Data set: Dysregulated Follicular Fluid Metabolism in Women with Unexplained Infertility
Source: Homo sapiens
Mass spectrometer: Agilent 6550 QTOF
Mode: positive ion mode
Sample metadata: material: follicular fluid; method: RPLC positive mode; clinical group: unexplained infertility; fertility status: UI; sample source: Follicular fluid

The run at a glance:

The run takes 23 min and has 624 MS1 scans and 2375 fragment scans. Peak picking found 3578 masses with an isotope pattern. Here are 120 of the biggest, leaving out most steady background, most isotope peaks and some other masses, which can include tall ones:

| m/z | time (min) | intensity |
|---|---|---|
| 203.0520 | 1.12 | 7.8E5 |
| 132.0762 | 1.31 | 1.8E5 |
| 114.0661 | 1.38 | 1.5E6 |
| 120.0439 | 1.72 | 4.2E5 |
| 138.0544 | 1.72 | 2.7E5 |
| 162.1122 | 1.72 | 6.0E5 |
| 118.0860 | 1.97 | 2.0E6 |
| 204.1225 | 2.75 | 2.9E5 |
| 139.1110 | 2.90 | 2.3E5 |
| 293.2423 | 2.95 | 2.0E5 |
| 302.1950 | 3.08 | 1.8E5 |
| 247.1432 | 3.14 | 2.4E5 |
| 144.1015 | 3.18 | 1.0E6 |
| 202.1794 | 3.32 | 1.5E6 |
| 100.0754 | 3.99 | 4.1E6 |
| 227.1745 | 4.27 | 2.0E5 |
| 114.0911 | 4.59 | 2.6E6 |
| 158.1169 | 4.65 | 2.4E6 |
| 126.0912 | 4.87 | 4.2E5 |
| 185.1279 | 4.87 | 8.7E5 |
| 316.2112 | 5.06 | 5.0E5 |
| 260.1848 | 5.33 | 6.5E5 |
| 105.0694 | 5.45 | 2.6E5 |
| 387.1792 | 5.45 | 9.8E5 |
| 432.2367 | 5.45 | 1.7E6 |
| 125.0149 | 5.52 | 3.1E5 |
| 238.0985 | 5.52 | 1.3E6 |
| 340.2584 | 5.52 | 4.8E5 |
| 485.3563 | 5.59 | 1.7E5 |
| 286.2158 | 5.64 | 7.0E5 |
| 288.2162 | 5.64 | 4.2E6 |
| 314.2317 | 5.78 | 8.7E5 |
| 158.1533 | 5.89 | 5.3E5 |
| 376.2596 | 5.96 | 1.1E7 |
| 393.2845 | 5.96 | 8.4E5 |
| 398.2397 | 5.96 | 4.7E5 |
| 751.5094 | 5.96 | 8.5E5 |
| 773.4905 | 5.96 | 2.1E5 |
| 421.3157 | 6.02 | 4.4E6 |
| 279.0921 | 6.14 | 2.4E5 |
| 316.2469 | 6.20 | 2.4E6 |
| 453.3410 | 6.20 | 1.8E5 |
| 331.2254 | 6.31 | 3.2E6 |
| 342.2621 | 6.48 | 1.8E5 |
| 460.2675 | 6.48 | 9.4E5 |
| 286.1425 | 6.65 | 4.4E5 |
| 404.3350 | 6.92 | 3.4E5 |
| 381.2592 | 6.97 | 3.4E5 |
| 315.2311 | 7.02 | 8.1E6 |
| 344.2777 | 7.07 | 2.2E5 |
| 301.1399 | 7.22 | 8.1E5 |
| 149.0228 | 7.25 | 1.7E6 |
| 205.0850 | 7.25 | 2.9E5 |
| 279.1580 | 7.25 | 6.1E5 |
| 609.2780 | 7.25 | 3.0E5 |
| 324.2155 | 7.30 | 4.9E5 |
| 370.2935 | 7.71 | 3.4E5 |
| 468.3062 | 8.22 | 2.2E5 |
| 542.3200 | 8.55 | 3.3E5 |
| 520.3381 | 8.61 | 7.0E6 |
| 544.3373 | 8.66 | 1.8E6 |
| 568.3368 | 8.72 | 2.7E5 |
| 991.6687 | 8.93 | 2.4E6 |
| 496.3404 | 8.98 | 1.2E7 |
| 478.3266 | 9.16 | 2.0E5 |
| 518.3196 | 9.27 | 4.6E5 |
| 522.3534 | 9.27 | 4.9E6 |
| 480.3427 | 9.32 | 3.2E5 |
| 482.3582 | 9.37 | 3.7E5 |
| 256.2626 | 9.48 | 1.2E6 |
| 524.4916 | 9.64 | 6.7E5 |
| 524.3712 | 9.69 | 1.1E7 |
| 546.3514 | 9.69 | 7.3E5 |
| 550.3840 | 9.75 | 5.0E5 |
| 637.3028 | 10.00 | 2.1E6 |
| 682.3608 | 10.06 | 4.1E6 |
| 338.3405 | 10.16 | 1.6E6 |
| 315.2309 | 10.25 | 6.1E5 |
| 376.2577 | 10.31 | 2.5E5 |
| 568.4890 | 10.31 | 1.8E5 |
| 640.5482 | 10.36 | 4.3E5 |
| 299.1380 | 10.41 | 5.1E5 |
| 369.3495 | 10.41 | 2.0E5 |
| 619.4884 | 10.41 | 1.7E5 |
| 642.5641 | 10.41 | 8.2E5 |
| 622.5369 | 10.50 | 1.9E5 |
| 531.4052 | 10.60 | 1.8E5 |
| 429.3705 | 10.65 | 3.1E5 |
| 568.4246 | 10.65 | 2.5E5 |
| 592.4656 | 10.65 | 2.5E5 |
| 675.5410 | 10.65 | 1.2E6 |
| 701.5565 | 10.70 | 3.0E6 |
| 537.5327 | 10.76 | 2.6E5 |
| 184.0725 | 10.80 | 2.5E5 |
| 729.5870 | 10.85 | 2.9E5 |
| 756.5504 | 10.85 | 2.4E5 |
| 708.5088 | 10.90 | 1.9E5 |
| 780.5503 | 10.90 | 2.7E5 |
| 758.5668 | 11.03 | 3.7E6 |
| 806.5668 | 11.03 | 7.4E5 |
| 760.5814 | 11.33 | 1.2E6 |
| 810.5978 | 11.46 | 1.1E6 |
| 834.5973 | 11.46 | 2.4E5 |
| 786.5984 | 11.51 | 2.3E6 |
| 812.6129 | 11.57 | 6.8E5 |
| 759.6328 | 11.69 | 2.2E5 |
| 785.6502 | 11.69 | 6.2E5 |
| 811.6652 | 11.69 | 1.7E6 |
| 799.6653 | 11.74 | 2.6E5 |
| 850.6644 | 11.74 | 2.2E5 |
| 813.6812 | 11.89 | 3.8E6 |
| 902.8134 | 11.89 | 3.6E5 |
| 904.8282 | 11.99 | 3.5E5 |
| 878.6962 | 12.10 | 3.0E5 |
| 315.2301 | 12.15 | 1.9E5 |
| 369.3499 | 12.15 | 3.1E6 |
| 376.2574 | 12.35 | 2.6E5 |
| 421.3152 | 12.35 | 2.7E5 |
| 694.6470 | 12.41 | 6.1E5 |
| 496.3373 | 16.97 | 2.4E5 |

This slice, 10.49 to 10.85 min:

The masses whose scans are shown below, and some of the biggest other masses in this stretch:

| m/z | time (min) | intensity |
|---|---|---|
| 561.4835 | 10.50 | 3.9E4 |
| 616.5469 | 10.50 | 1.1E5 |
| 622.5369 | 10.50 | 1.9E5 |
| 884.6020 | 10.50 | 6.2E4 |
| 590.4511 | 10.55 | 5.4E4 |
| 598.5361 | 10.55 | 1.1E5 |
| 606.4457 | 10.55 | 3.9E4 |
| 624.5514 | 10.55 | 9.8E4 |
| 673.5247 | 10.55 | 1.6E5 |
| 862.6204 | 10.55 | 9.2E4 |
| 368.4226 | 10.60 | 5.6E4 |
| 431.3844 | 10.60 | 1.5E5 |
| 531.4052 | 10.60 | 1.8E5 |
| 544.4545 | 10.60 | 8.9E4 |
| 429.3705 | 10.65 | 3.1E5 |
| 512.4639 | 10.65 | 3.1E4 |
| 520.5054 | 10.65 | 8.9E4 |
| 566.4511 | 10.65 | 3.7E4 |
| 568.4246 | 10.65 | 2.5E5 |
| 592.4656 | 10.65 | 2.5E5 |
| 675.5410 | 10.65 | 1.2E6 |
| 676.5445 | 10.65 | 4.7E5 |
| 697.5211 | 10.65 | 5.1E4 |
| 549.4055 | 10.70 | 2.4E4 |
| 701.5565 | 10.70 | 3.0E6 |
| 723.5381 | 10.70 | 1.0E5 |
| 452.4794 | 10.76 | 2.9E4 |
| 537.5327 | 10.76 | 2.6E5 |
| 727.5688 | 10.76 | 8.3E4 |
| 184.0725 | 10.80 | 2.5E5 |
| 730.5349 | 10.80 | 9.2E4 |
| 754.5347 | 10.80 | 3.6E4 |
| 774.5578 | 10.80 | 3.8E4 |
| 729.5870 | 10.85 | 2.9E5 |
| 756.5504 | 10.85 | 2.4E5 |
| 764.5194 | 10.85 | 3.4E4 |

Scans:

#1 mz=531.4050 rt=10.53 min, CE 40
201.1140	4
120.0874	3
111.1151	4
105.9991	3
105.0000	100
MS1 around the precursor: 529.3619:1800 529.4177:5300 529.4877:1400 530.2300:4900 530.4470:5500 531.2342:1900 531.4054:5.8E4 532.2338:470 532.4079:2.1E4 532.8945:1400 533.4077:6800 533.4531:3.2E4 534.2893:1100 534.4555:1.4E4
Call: Best ion formula, uncertain: C30H59O5S+. Estimated probability 0.84. Likely class: Carboxylic acids and derivatives.
Assigned peaks: 105.0000: C3H5O2S+
Possible structures for C30H58O5S [M+H]+ (probability): Didodecyl 3,3'-sulphinylbispropionate, CCCCCCCCCCCCOC(=O)CC[S+]([O-])CCC(=O)OCCCCCCCCCCCC 0.37 | CCCCCCCCCCCCOC(=O)CCSCC(O)C(=O)OCCCCCCCCCCCC 0.03 | none of these 0.60

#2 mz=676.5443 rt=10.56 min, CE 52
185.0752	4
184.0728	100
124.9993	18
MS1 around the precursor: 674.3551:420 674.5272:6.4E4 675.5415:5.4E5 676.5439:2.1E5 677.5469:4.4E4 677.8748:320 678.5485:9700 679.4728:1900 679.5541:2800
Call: Probably SM 32:1;O2, C37H75N2O6P, as [M+H]+. What was isolated is the M+1 isotope of that ion. Estimated probability 0.89.

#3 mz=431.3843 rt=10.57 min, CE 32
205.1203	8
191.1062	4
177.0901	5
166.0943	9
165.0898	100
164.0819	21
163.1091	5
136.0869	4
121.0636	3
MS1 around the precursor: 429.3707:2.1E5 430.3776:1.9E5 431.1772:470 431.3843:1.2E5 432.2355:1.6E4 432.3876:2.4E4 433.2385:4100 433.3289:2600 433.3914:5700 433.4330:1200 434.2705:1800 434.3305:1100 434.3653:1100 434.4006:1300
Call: alpha-Tocopherol, Cc1c(C)c2c(c(C)c1O)CCC(C)(CCCC(C)CCCC(C)CCCC(C)C)O2 or a close isomer (C29H50O2, [M+H]+). Estimated probability 0.92.
Assigned peaks: 164.0819: C10H12O2+• | 165.0898: C10H13O2+ | 177.0901: C11H13O2+ | 205.1203: C13H17O2+
Possible structures for C29H50O2 [M+H]+ (probability): alpha-Tocopherol, Cc1c(C)c2c(c(C)c1O)CCC(C)(CCCC(C)CCCC(C)CCCC(C)C)O2 0.13 | none of these 0.87

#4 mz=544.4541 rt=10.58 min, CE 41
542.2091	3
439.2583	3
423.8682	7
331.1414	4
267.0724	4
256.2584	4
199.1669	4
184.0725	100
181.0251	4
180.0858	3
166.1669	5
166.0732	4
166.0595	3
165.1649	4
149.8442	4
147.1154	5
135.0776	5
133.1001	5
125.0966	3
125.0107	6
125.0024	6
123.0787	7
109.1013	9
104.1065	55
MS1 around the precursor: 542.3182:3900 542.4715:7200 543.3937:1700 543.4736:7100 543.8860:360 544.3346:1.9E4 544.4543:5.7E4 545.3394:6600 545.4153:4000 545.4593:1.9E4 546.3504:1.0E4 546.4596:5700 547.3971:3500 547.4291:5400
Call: Fragments with one fitting formula: 109.1013 C8H13+, 104.1065 C5H14NO+.

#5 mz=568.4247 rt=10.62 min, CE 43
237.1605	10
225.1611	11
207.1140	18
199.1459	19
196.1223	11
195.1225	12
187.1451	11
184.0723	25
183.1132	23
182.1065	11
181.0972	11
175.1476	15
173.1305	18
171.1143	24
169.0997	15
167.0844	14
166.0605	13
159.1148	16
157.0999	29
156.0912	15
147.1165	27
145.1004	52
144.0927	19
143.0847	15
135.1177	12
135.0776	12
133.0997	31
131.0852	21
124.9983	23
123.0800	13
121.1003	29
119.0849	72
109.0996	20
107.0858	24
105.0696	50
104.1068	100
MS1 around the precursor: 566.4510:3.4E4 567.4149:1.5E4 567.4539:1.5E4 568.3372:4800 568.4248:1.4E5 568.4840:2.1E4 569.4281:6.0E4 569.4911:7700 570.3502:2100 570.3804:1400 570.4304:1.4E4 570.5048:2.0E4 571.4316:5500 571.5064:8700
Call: Fragments with one fitting formula: 169.0997 C13H13+, 157.0999 C12H13+, 147.1165 C11H15+, 145.1004 C11H13+, 143.0847 C11H11+, 133.0997 C10H13+, 131.0852 C10H11+, 123.0800 C8H11O+, 121.1003 C9H13+, 119.0849 C9H11+, 105.0696 C8H9+, 104.1068 C5H14NO+.

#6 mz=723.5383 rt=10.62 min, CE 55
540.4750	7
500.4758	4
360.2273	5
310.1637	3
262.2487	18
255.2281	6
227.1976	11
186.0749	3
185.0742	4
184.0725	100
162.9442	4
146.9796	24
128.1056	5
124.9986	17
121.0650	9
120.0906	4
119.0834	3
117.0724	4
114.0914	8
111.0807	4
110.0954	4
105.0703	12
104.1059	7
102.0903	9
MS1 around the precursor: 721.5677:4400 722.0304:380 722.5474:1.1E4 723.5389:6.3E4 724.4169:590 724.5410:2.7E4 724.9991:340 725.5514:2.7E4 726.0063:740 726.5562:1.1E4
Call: Ion C41H76N2O6P+, likely [M+H]+ of C41H75N2O6P; structure open. Estimated probability 0.75.
Assigned peaks: 102.0903: C5H12NO+ | 104.1059: C5H14NO+ | 111.0807: C7H11O+ | 114.0914: C6H12NO+ | 121.0650: C8H9O+ | 124.9986: C2H6O4P+ | 128.1056: C7H14NO+ | 184.0725: C5H15NO4P+ | 360.2273: C18H35NO4P+ | 540.4750: C36H62NO2+

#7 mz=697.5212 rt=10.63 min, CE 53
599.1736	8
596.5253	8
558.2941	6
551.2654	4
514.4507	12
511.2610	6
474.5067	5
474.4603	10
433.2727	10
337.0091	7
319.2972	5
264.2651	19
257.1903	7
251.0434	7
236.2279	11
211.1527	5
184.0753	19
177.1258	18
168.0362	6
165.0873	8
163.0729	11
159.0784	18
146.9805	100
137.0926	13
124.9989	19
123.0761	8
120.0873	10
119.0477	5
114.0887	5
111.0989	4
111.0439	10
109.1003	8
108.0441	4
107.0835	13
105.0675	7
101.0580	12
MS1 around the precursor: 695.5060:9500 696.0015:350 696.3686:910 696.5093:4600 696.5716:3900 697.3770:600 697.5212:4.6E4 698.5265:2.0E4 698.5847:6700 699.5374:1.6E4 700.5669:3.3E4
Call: Probably SM 32:1;O2, C37H75N2O6P, as [M+Na]+. This ion alone may not settle the call. Estimated probability 0.89.
Assigned peaks: 108.0441: C6H6NO+ | 109.1003: C8H13+ | 111.0439: C6H7O2+ | 119.0477: C8H7O+ | 123.0761: C3H11N2O3+ | 137.0926: C7H14NaO+ | 146.9805: C2H5NaO4P+ | 163.0729: C8H12NaO2+ | 165.0873: C8H14NaO2+ | 177.1258: C12H17O+ | 184.0753: C12H10NO+ | 264.2651: C16H35NNa+ | 319.2972: C22H39O+ | 474.4603: C30H61NNaO+

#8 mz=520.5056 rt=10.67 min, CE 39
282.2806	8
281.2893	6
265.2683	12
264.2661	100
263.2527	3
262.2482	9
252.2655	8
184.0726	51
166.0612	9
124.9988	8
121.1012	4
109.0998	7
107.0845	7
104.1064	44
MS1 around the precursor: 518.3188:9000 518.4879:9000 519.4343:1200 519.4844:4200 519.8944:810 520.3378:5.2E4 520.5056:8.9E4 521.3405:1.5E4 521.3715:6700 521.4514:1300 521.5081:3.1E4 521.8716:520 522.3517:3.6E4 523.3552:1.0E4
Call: Level 4: C34H66NO2+.
Assigned peaks: 104.1064: C5H14NO+ | 107.0845: C8H11+ | 109.0998: C8H13+ | 121.1012: C9H13+ | 264.2661: C18H34N+

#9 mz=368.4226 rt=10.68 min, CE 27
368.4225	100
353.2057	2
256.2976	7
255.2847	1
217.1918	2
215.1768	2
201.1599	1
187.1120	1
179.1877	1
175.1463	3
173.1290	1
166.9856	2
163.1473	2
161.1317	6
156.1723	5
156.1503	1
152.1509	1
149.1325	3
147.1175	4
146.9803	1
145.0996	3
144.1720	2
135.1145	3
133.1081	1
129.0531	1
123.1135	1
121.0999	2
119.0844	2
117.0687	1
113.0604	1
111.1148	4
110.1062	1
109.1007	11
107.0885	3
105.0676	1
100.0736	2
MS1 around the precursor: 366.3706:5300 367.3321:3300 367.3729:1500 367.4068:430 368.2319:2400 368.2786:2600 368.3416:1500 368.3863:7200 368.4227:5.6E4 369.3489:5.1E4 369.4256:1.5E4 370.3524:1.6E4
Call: Best ion formula, uncertain: C25H54N+. This scan alone may not settle the call.

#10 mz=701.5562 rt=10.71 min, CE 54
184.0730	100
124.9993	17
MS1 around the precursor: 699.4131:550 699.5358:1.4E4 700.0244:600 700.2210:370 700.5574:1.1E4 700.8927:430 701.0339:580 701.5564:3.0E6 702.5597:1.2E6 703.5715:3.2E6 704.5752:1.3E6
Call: Level 3: SM 34:2;O2 | C39H77N2O6P | [M+H]+. Only the total of carbons and double bonds is known.
Assigned peaks: 124.9993: C2H6O4P+ | 184.0730: C5H15NO4P+

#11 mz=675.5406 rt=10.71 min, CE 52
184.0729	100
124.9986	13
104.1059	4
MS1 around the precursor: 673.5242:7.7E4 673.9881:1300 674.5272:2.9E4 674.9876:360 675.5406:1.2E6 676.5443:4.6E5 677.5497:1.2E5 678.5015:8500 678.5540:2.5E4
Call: Elutes with scan 7, and together they fit one molecule, C37H75N2O6P, as [M+Na]+ there and [M+H]+ here. sphingomyelin; SM 32:1;O2; C37H75N2O6P; [M+H]+.
Assigned peaks: 124.9986: C2H6O4P+ | 184.0729: C5H15NO4P+

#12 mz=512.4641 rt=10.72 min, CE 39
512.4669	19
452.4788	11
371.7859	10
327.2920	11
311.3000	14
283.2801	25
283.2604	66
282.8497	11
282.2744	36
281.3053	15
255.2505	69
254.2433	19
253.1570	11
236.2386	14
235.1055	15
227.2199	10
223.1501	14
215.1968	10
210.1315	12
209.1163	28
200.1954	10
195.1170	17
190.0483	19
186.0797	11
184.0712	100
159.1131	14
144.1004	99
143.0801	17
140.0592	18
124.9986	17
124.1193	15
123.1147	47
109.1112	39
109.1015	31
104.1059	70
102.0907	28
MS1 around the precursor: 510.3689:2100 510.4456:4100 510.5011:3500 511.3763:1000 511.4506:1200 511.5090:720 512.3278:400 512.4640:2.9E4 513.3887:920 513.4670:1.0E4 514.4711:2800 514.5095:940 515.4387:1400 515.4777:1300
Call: Fragments with one fitting formula: 143.0801 C6H11N2O2+, 104.1059 C5H14NO+, 102.0907 C5H12NO+.

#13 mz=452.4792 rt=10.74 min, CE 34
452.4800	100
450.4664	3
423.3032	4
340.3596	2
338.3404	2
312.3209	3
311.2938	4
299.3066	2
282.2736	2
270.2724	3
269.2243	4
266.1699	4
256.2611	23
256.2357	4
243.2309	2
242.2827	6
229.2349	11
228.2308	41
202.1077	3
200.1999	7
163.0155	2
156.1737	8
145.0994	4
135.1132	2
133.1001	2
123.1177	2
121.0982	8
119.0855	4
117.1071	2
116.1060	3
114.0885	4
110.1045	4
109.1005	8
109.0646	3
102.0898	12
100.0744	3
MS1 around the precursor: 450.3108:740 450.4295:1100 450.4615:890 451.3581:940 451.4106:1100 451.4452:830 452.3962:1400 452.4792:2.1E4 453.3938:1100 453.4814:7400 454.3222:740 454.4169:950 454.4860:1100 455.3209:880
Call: Best ion formula, uncertain: C30H62NO+. Estimated probability 0.68.
Assigned peaks: 100.0744: C5H10NO+ | 102.0898: C5H12NO+ | 109.1005: C8H13+ | 116.1060: C6H14NO+ | 156.1737: C10H22N+ | 200.1999: C12H26NO+ | 228.2308: C14H30NO+ | 242.2827: C16H36N+ | 256.2611: C16H34NO+ | 338.3404: C22H44NO+ | 452.4800: C30H62NO+ (precursor)

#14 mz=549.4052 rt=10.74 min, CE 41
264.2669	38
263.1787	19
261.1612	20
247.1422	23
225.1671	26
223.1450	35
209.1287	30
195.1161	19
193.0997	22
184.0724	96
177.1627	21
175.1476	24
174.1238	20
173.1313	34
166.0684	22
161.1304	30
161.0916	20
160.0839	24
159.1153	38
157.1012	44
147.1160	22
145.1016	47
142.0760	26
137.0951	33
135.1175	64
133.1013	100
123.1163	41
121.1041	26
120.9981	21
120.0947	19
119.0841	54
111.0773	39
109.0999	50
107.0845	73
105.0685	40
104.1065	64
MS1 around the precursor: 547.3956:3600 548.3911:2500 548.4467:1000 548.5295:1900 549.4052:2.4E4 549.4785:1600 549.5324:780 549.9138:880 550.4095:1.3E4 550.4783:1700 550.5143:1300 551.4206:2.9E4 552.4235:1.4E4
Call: Fragments with one fitting formula: 173.1313 C13H17+, 159.1153 C12H15+, 147.1160 C11H15+, 137.0951 C9H13O+, 123.1163 C9H15+, 119.0841 C9H11+, 109.0999 C8H13+, 107.0845 C8H11+, 104.1065 C5H14NO+.

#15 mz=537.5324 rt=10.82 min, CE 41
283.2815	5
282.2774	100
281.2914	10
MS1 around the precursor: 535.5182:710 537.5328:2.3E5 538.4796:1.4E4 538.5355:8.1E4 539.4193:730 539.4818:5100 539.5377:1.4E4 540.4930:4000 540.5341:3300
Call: Tentatively N-[2-(hexadecanoylamino)ethyl]hexadecanamide, CCCCCCCCCCCCCCCC(=O)NCCNC(=O)CCCCCCCCCCCCCCC or a related isomer (C34H68N2O2, [M+H]+). Estimated probability 0.67. Likely class: Fatty Acyls.
Assigned peaks: 282.2774: C18H36NO+

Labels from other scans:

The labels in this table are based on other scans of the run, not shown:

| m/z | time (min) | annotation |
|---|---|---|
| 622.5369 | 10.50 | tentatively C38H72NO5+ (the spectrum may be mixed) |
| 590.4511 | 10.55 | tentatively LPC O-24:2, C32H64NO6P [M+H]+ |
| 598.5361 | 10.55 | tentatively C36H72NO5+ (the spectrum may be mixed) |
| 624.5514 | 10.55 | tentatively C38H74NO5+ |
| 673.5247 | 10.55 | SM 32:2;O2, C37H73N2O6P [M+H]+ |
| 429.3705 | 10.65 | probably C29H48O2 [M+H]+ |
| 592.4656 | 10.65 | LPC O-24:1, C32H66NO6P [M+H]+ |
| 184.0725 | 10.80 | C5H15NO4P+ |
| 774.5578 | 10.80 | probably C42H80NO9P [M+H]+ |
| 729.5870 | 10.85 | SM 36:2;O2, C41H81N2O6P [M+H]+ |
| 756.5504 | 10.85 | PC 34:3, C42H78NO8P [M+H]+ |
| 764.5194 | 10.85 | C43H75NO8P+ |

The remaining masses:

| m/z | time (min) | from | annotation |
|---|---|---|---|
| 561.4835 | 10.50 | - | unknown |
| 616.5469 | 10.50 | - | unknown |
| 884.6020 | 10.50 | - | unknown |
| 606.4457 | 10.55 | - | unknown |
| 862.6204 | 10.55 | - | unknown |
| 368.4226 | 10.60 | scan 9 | tentatively C25H54N+ |
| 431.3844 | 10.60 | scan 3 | alpha-Tocopherol or an isomer, C29H50O2 [M+H]+ |
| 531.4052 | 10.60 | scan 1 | tentatively C30H59O5S+ |
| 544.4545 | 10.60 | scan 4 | unknown |
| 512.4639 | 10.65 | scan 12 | unknown |
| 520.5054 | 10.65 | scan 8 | C34H66NO2+ |
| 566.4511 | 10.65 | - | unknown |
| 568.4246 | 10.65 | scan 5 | unknown |
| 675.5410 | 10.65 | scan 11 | SM 32:1;O2, C37H75N2O6P [M+H]+ |
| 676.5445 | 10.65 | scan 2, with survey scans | probably an isotope peak of 675.5410 |
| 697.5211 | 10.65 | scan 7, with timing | probably [M+Na]+ of the molecule that gives 675.5410 (SM 32:1;O2) |
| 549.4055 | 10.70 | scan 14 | unknown |
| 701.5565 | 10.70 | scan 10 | SM 34:2;O2, C39H77N2O6P [M+H]+ |
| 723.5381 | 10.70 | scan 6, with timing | probably C41H75N2O6P [M+H]+, though it may just be [M+Na]+ of the molecule that gives 701.5565 (SM 34:2;O2) |
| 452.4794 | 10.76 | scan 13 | tentatively C30H62NO+ |
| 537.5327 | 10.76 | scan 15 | tentatively N-[2-(hexadecanoylamino)ethyl]hexadecanamide or an isomer, C34H68N2O2 [M+H]+, usually a lab contaminant |
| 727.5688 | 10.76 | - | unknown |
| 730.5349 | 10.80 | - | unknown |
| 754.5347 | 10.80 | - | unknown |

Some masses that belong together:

- At 10.65 min, 2 masses probably come from one molecule, SM 32:1;O2 (C37H75N2O6P): 675.5410 [M+H]+ and 697.5211 [M+Na]+.